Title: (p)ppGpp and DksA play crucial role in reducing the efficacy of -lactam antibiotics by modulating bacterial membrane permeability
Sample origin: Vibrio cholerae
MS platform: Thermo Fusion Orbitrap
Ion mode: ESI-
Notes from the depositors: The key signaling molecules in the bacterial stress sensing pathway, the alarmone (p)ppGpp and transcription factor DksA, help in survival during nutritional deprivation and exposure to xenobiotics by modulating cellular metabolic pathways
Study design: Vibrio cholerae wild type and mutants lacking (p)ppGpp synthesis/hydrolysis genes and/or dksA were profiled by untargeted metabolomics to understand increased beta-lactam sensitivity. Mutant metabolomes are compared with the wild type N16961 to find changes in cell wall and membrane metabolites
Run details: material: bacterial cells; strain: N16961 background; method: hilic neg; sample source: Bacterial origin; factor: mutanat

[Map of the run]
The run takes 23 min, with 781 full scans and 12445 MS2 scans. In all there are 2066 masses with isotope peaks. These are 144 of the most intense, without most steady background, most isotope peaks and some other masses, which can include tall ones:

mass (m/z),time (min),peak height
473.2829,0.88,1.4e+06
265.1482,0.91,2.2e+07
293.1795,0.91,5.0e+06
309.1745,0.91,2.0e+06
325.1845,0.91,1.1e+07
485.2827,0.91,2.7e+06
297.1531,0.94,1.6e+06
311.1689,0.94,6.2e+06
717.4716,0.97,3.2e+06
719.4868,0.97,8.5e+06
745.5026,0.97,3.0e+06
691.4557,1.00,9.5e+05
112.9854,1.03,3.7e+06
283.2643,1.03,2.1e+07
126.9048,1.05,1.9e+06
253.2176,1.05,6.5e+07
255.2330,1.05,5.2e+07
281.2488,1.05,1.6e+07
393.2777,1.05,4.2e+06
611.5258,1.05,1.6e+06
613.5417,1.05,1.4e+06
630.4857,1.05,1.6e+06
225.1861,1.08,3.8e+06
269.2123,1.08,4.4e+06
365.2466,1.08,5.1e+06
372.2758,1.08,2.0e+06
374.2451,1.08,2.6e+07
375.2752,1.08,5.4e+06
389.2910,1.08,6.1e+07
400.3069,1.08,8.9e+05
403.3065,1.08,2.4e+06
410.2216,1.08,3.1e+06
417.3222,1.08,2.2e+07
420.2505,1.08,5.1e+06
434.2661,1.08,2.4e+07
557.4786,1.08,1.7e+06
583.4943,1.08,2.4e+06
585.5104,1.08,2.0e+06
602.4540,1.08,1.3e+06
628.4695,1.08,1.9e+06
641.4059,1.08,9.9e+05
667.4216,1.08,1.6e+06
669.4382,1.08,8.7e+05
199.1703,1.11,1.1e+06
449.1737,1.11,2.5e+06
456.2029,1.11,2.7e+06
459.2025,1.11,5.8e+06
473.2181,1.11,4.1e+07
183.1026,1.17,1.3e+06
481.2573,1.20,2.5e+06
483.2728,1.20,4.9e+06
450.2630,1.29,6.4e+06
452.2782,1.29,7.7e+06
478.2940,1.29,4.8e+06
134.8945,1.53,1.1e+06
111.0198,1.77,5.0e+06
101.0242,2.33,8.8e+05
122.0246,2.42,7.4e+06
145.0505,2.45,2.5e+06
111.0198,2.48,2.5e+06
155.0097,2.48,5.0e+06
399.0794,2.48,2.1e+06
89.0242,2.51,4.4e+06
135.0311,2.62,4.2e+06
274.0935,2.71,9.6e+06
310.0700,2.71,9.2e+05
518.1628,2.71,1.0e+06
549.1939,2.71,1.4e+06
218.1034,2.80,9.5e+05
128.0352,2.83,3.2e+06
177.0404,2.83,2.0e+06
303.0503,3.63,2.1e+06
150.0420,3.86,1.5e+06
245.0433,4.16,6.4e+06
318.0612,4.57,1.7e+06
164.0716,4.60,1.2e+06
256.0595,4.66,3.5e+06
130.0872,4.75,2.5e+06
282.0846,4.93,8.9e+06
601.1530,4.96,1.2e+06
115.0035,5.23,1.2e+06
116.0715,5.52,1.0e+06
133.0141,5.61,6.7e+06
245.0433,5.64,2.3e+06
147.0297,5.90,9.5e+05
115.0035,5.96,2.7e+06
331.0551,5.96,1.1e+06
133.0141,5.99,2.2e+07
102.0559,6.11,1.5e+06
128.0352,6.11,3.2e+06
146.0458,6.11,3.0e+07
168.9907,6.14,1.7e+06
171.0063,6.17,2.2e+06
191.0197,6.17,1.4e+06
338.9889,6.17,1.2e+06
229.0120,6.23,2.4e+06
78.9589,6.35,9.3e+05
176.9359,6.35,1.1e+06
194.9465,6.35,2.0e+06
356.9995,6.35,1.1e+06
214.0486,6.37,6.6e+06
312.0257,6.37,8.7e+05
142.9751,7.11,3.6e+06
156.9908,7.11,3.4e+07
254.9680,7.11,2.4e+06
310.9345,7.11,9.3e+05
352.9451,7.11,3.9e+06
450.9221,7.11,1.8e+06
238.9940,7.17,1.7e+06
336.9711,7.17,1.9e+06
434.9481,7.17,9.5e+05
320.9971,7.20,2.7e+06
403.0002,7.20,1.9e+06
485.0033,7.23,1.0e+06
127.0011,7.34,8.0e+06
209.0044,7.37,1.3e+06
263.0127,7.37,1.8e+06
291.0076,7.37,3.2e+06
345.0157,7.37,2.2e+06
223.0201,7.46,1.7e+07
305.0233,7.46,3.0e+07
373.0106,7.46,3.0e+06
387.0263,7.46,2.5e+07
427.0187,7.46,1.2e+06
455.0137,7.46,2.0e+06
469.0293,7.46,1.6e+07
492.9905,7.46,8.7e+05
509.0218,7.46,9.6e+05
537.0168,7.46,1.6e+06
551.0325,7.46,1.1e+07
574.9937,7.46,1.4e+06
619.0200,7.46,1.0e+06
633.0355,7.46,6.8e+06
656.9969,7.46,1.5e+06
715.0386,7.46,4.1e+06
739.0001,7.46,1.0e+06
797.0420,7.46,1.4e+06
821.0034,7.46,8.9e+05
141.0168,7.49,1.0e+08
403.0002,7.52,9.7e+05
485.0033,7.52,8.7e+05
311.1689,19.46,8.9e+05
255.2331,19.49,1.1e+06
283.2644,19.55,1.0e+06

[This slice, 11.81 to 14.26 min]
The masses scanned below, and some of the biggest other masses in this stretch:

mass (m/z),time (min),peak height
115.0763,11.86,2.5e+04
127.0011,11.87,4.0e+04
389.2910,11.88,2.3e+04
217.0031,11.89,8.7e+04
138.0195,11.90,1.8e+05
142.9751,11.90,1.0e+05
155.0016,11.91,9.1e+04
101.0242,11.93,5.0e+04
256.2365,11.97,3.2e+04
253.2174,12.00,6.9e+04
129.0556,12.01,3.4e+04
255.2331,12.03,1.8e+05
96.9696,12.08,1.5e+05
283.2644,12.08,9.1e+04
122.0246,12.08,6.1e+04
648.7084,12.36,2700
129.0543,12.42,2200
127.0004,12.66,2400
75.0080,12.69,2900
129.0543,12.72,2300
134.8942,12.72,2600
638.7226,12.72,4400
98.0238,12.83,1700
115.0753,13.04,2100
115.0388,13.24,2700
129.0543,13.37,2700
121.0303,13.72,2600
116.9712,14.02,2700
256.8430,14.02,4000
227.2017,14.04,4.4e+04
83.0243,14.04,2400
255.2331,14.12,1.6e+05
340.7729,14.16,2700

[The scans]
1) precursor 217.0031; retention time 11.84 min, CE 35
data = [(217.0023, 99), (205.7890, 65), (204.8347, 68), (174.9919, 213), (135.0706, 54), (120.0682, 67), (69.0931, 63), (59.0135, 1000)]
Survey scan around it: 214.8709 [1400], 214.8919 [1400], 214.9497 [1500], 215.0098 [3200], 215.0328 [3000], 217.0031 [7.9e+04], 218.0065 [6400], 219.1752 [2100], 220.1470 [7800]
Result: Mass differences fit C2H2O to 174.9919. No formula scored well. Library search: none.

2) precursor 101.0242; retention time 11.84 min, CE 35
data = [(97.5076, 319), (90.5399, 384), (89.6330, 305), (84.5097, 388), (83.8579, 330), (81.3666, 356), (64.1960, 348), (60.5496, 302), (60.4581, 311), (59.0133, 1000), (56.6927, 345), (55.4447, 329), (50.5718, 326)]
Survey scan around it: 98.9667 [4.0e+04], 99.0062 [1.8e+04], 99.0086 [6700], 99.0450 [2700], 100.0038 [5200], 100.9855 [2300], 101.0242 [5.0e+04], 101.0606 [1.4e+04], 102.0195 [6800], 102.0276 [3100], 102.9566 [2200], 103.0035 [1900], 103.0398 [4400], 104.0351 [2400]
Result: Ion formula C4H5O3-; adduct and structure open. A better scan would help confirm this. Some main peaks are unassigned, so the spectrum may be mixed.

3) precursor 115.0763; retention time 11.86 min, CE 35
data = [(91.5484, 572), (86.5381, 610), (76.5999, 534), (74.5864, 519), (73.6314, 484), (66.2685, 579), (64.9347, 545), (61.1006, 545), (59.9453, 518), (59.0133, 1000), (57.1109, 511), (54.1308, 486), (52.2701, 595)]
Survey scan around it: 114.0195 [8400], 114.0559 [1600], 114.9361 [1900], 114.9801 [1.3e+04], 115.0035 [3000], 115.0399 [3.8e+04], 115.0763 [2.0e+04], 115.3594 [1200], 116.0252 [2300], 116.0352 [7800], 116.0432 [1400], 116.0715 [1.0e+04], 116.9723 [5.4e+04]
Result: Best ion formula, uncertain: C6H11O2-. Some main peaks are unassigned, so the spectrum may be mixed. The spectrum may be mixed.

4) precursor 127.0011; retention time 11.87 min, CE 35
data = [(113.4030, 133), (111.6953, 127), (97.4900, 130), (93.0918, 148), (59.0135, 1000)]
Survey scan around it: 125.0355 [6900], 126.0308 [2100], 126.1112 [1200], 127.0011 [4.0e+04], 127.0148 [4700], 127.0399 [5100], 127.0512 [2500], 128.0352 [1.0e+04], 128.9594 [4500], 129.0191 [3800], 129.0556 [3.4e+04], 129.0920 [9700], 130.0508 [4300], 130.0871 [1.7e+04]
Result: Ion C3H4NaO4-, likely [M+Na-2H]- of C3H6O4; structure open. Another ion of the same compound would help confirm this.
Peak formulas, by exact mass:
m/z 59.0135 C2H3O2- loss of CHNaO2

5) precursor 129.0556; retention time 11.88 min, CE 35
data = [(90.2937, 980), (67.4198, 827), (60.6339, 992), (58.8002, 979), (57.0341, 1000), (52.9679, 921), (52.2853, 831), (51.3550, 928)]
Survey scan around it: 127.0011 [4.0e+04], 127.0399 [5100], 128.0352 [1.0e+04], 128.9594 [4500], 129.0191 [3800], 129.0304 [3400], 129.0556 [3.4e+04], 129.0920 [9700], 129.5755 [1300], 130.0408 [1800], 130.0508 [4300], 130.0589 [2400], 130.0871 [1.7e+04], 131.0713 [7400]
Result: Ion formula C6H9O3-; adduct and structure open. A better scan would help confirm this. Some main peaks are unassigned, so the spectrum may be mixed.

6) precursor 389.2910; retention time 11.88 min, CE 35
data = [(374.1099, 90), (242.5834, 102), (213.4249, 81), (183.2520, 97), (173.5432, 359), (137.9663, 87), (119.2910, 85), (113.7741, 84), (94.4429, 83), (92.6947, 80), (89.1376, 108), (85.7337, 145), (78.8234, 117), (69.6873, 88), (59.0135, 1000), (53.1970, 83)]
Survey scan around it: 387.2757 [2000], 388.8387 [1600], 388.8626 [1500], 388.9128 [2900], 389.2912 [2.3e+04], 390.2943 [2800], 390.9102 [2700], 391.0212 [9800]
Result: Ion formula C21H41O6-; adduct and structure open.
Peak formulas, by exact mass:
m/z 59.0135 C2H3O2-

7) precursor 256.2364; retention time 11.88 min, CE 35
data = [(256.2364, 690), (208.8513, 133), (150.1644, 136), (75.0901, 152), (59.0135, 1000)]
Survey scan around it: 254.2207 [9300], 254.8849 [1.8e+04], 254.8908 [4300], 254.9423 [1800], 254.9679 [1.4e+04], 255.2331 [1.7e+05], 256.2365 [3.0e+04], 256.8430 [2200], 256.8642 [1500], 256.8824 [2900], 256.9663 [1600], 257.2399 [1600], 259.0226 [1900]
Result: Ion C16H31O2-, likely [M-H]- of C16H32O2; structure open. The selected precursor is its M+1 isotope peak.

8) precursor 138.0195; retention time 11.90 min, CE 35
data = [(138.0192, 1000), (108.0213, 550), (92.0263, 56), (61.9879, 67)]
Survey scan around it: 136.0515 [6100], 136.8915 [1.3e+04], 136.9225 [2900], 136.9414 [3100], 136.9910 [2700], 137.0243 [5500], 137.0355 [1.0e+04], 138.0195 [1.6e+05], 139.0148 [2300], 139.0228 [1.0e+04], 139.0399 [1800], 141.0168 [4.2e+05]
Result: Ion formula C6H4NO3-; adduct and structure open.

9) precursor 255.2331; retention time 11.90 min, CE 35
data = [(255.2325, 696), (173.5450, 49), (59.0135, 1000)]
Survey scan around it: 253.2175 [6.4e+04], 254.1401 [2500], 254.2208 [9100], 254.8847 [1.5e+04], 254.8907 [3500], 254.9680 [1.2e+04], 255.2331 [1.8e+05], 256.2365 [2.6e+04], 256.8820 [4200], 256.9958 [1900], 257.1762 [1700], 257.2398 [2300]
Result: Ion C16H31O2-, likely [M-H]- of C16H32O2; structure open. A better scan would help confirm this.
Peak formulas, by exact mass:
m/z 59.0135 C2H3O2- loss of C14H28
m/z 255.2325 precursor
Candidates for C16H32O2 [M-H]-, with the chance of each:
Tetradecyl acetate, CCCCCCCCCCCCCCOC(C)=O: 12%
tetradecan-2-yl acetate, CCCCCCCCCCCCC(C)OC(C)=O: 4%
not listed: 84%

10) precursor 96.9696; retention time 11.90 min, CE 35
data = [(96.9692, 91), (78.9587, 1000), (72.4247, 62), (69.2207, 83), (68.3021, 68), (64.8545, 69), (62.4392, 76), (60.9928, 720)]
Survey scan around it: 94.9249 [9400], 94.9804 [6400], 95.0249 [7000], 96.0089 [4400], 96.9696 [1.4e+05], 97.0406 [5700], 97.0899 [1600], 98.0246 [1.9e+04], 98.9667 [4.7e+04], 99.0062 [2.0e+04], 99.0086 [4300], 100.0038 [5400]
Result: Ion CH2ClO3-, likely [M-H]- of CH3ClO3; structure open. A better scan would help confirm this.
Peak formulas, by exact mass:
m/z 60.9928 CHO3- loss of HCl
m/z 78.9587 CClO2- loss of H2O
m/z 96.9692 precursor
Candidates, with the chance of each:
chloromethanetriol, OC(O)(O)Cl as [M-H]-: 25%
Carbonic acid, O=C(O)O as [M+Cl]-: 4%
not listed: 71%

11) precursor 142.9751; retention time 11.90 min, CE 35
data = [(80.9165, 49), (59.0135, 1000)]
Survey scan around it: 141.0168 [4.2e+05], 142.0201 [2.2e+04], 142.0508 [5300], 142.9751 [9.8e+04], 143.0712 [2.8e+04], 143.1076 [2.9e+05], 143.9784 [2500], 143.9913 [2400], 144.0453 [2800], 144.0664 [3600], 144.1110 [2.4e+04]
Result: Best ion formula, uncertain: C2H4ClO5-. Another ion of the same compound would help confirm this. The spectrum may be mixed.

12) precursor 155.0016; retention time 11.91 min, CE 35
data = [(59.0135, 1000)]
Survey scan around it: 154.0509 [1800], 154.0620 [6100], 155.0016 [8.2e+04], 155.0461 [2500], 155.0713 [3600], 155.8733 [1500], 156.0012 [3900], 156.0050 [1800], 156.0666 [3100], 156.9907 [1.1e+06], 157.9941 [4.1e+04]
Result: Best ion formula, uncertain: C3H7O5S-. The call may need more than this one scan.
Peak formulas, by exact mass:
m/z 59.0135 C2H3O2- loss of CH4O3S
Candidates for C3H8O5S [M-H]-, with the chance of each:
LLQ, O=S(=O)(O)CC(O)CO: 45%
2,2-dihydroxypropane-1-sulfonic acid, CC(O)(O)CS(=O)(=O)O: 3%
not listed: 52%

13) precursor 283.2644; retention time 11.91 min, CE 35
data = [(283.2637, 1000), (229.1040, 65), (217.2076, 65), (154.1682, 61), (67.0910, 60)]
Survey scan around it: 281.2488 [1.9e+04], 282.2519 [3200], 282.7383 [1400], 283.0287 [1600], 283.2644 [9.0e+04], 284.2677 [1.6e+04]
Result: Best ion formula, uncertain: C18H35O2-.

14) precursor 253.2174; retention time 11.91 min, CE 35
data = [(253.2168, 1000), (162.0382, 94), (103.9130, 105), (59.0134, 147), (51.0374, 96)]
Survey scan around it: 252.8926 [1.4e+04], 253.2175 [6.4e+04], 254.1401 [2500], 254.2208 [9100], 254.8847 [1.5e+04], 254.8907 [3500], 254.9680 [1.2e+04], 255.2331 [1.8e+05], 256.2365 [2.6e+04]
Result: Best ion formula, uncertain: C16H29O2-.

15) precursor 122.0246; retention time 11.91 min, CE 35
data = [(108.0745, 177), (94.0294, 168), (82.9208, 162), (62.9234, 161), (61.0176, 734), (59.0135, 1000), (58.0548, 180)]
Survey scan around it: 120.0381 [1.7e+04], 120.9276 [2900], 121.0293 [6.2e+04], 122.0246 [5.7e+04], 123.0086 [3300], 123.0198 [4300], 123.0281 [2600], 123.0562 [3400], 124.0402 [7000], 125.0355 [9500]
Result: Ion formula C6H4NO2-; adduct and structure open. A better scan would help confirm this.

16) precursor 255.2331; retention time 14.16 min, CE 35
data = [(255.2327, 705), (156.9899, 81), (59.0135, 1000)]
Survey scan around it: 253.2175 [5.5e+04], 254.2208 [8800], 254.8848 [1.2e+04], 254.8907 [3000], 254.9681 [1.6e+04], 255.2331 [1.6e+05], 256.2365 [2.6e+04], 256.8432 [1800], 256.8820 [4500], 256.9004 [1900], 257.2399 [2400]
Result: Ion formula C16H31O2-; adduct and structure open.
Peak formulas, by exact mass:
m/z 59.0135 C2H3O2- loss of C14H28
m/z 255.2327 precursor
Candidates for C16H32O2 [M-H]-, with the chance of each:
Tetradecyl acetate, CCCCCCCCCCCCCCOC(C)=O: 14%
tetradecan-2-yl acetate, CCCCCCCCCCCCC(C)OC(C)=O: 4%
tetradecan-5-yl acetate, CCCCCCCCCC(CCCC)OC(C)=O: 3%
not listed: 79%

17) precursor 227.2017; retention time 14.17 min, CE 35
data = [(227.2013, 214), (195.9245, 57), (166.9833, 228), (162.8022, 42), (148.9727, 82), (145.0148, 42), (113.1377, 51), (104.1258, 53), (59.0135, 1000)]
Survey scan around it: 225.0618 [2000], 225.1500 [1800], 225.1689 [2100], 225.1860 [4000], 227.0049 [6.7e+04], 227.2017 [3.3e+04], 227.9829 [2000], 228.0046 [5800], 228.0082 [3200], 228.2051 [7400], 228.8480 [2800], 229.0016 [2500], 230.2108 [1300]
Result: Ion C14H27O2-, likely [M-H]- of C14H28O2; structure open. Class: Fatty Acyls.
Peak formulas, by exact mass:
m/z 59.0135 C2H3O2- loss of C12H24
m/z 227.2013 precursor
Candidates for C14H28O2 [M-H]-, with the chance of each:
Dodecyl acetate, CCCCCCCCCCCCOC(C)=O: 11%
Myristic acid, CCCCCCCCCCCCCC(=O)O: 10%
not listed: 79%

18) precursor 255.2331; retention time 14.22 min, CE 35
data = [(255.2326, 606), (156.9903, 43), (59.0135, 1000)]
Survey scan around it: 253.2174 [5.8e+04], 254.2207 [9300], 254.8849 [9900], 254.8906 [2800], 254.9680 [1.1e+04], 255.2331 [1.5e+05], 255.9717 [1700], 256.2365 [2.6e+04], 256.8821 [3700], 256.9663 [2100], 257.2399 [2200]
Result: Ion C16H31O2-, likely [M-H]- of C16H32O2; structure open. Class: Fatty Acyls.
Peak formulas, by exact mass:
m/z 59.0135 C2H3O2- loss of C14H28
m/z 255.2326 precursor

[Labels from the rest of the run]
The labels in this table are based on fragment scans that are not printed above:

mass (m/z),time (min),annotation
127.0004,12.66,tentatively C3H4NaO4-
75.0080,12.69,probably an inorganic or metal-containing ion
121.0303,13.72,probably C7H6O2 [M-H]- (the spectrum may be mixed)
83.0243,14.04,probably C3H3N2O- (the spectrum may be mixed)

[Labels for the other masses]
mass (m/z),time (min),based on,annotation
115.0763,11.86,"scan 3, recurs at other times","tentatively C6H11O2- (the spectrum may be mixed) (perhaps background, or a peak's tail)"
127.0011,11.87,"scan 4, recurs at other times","probably C3H6O4 [M+Na-2H]- (perhaps background, or a peak's tail)"
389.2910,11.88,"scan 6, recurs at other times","C21H41O6- (perhaps background, or a peak's tail)"
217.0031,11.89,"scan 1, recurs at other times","not assigned (perhaps background, or a peak's tail)"
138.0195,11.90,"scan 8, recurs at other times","probably C6H4NO3- (perhaps background, or a peak's tail)"
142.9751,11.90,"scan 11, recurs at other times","tentatively C2H4ClO5- (the spectrum may be mixed) (perhaps background, or a peak's tail)"
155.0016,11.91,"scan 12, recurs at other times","tentatively C3H7O5S- (perhaps background, or a peak's tail)"
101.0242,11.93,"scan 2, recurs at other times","probably C4H5O3- (the spectrum may be mixed) (perhaps background, or a peak's tail)"
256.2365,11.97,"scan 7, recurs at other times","perhaps an isotope peak of C16H31O2- (perhaps background, or a peak's tail)"
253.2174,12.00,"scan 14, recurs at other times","tentatively C16H29O2- (perhaps background, or a peak's tail)"
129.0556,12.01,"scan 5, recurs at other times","probably C6H9O3- (the spectrum may be mixed) (perhaps background, or a peak's tail)"
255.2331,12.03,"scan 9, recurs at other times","probably C16H32O2 [M-H]- (perhaps background, or a peak's tail)"
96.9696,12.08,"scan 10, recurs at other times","probably CH3ClO3 [M-H]- (perhaps background, or a peak's tail)"
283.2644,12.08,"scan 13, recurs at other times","tentatively C18H35O2- (perhaps background, or a peak's tail)"
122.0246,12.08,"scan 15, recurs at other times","probably C6H4NO2- (perhaps background, or a peak's tail)"
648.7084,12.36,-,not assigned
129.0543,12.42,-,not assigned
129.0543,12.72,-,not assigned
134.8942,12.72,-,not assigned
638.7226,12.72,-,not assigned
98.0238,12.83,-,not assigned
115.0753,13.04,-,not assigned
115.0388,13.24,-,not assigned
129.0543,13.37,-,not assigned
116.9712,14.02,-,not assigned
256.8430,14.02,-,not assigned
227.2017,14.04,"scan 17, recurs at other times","probably C14H28O2 [M-H]- (perhaps background, or a peak's tail)"
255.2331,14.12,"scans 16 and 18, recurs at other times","probably C16H32O2 [M-H]- (perhaps background, or a peak's tail)"
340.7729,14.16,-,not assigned